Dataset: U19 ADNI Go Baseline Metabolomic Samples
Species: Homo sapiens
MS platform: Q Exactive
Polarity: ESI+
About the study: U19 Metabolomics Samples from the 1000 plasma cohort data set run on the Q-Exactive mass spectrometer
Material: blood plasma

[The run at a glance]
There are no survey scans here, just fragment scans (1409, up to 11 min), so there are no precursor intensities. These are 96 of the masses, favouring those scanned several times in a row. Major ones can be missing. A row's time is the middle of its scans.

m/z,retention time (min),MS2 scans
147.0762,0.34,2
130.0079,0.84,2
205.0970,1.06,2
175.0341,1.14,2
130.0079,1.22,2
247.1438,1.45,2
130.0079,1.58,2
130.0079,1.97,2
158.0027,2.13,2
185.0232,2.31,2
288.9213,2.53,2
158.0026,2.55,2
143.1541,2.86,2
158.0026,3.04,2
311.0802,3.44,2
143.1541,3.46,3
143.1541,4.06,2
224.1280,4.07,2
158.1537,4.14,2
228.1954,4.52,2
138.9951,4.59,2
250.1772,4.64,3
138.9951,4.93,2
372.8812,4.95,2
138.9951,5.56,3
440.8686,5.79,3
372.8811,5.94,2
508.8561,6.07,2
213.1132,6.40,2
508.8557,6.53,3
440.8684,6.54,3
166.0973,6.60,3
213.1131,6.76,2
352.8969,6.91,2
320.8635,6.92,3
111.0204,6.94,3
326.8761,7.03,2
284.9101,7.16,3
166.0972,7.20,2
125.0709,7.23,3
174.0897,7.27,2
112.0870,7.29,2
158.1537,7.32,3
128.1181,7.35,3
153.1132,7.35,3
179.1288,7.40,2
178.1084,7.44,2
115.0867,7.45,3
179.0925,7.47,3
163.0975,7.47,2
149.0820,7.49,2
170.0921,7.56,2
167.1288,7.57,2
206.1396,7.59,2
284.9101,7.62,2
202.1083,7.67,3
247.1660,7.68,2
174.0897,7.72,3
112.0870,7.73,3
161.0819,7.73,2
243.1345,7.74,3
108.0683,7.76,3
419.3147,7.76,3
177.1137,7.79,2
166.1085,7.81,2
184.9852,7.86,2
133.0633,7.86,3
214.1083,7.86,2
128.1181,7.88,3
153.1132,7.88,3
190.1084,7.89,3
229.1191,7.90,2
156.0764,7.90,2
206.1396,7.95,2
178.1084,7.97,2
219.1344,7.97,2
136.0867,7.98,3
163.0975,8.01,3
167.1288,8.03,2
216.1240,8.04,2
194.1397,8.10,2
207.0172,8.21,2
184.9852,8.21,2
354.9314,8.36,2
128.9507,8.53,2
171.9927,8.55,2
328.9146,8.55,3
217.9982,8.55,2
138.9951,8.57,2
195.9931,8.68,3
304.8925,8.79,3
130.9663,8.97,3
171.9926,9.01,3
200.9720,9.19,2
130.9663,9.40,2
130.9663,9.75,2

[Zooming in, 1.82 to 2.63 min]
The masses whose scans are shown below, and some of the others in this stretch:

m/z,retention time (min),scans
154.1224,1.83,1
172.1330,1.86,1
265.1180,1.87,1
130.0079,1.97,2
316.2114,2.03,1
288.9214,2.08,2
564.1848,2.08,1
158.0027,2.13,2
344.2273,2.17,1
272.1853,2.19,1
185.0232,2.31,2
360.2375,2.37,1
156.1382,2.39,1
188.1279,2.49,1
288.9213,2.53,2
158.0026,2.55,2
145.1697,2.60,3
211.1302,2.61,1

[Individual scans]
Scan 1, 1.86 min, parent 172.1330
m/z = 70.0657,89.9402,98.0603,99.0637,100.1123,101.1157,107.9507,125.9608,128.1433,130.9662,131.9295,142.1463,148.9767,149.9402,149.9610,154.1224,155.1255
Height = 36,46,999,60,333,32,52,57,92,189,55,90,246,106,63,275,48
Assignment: C9H18NO2+; most likely C9H17NO2 as [M+H]+. No structure assigned.
Peak formulas, by exact mass: 98.0603 C5H8NO+ loss of C4H10O | 100.1123 C6H14N+ loss of C3H4O2 | 128.1433 C8H18N+ loss of CO2 | 154.1224 C9H16NO+ loss of H2O
Candidates for C9H17NO2 [M+H]+, with the chance of each: 1-(3-hydroxy-3-methylbutyl)pyrrolidin-2-one, CC(C)(O)CCN1CCCC1=O 16% | not listed 84%

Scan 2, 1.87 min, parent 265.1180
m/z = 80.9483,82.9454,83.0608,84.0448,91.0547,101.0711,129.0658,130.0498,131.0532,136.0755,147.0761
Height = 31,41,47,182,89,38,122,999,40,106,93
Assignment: [M+H]+ of Phenylacetylglutamine (C13H16N2O4); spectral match. NC(=O)CCC(NC(=O)Cc1ccccc1)C(=O)O.
Peak formulas, by exact mass: 83.0608 C4H7N2+ | 84.0448 C4H6NO+ | 91.0547 C7H7+ benzyl/tropylium | 101.0711 C4H9N2O+ | 129.0658 C5H9N2O2+ | 130.0498 C5H8NO3+ | 136.0755 C8H10NO+ | 147.0761 C5H11N2O3+

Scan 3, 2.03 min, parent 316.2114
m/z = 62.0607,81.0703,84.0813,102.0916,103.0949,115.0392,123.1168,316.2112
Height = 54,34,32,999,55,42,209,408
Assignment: C16H30NO5+; most likely C16H29NO5 as [M+H]+. No structure assigned.
Peak formulas, by exact mass: 62.0607 C2H8NO+ | 102.0916 C5H12NO+ | 115.0392 C5H7O3+ | 123.1168 C9H15+ | 316.2112 precursor
Candidates for C16H29NO5 [M+H]+, with the chance of each: COC(=O)CCC(=O)OCCN1C(C)(C)CC(O)CC1(C)C 11% | CC1(C)CC(OC(=O)CCCC(=O)O)CC(C)(C)N1CCO (in silico) 3% | COC(=O)CCC(=O)OC1CC(C)(C)N(CCO)C(C)(C)C1 (in silico) 3% | not listed 83%

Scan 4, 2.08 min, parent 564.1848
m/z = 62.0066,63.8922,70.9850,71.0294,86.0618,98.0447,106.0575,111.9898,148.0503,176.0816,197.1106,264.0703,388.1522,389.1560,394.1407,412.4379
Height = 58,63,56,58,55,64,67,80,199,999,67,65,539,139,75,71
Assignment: C25H31ClN5O8+; most likely C25H30ClN5O8 as [M+H]+. No structure assigned. Likely class: Diazinanes.
Peak formulas, by exact mass: 148.0503 C7H6N3O+ | 176.0816 C9H10N3O+ | 388.1522 C18H27ClNO6+
Candidates for C25H30ClN5O8 [M+H]+, with the chance of each: O=C(O)C1OC(Oc2ccc(N3CCN(CCCn4nc5ccccn5c4=O)CC3)cc2Cl)C(O)C(O)C1O (in silico) 21% | not listed 79%

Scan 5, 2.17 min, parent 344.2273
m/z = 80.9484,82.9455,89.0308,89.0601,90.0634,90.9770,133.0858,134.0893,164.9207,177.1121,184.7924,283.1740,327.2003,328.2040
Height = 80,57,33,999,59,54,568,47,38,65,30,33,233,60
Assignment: [M+NH4]+ of C14H30O8: heptaethylene glycol, OCCOCCOCCOCCOCCOCCOCCO.
Peak formulas, by exact mass: 89.0601 C4H9O2+ | 133.0858 C6H13O3+ | 177.1121 C8H17O4+
Candidates for C14H30O8 [M+NH4]+, with the chance of each: heptaethylene glycol, OCCOCCOCCOCCOCCOCCOCCO 94% | not listed 6%

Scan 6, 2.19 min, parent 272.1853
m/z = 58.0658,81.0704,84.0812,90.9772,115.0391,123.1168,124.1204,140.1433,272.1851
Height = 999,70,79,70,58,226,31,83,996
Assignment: C14H26NO4+; most likely C14H25NO4 as [M+H]+. No structure assigned.
Peak formulas, by exact mass: 58.0658 C3H8N+ | 81.0704 C6H9+ | 84.0812 C5H10N+ | 115.0391 C5H7O3+ | 123.1168 C9H15+ | 140.1433 C9H18N+ | 272.1851 precursor
Candidates for C14H25NO4 [M+H]+, with the chance of each: COC(=O)CCC(=O)OC1CC(C)(C)NC(C)(C)C1 25% | CC1(C)CC(OC(=O)CCCC(=O)O)CC(C)(C)N1 23% | CC(CC(=O)OC1CC(C)(C)NC(C)(C)C1)C(=O)O 4% | not listed 48%

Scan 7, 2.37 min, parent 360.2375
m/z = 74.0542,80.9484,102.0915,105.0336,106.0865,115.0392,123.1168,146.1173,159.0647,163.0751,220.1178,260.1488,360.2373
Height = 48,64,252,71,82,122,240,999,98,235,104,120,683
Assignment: Tentative composition C18H34NO6+.
Peak formulas, by exact mass: 102.0915 C5H12NO+ | 105.0336 C7H5O+ | 106.0865 C4H12NO2+ | 115.0392 C5H7O3+ | 123.1168 C9H15+ | 146.1173 C7H16NO2+ | 159.0647 C7H11O4+ | 163.0751 C10H11O2+ | 220.1178 C9H18NO5+ | 260.1488 C12H22NO5+ | 360.2373 precursor

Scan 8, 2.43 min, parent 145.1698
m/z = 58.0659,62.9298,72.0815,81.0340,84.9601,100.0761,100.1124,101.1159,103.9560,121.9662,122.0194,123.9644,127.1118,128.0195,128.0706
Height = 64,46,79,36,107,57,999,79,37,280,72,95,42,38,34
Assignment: C8H21N2+; most likely C8H20N2 as [M+H]+. No structure assigned.
Peak formulas, by exact mass: 58.0659 C3H8N+ loss of C5H13N | 72.0815 C4H10N+ loss of C4H11N | 100.1124 C6H14N+ loss of C2H7N
Candidates for C8H20N2 [M+H]+, with the chance of each: N,N'-diethylbutane-1,4-diamine, CCNCCCCNCC 27% | not listed 73%

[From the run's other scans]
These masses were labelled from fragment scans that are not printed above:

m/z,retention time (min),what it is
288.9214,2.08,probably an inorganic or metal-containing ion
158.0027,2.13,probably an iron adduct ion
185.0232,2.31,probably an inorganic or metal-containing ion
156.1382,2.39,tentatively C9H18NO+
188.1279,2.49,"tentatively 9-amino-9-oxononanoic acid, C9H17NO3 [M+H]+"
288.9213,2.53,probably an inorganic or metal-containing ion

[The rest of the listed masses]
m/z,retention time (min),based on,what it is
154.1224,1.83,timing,probably [M+H-H2O]+ of the molecule that gives 172.1330 (C9H17NO2)
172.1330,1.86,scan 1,probably C9H17NO2 [M+H]+
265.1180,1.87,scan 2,"putatively Phenylacetylglutamine, C13H16N2O4 [M+H]+"
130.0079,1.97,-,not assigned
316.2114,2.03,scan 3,probably C16H29NO5 [M+H]+
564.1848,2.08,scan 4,probably C25H30ClN5O8 [M+H]+
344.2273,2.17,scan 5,"heptaethylene glycol, C14H30O8 [M+NH4]+, usually a lab contaminant"
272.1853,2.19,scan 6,probably C14H25NO4 [M+H]+
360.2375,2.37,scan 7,tentatively C18H34NO6+
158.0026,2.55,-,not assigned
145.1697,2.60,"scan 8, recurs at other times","probably C8H20N2 [M+H]+ (perhaps background, or a peak's tail)"
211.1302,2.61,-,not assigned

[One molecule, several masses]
- At 1.86 min, 2 masses probably come from one molecule, C9H17NO2: 172.1330 [M+H]+ and 154.1224 [M+H-H2O]+.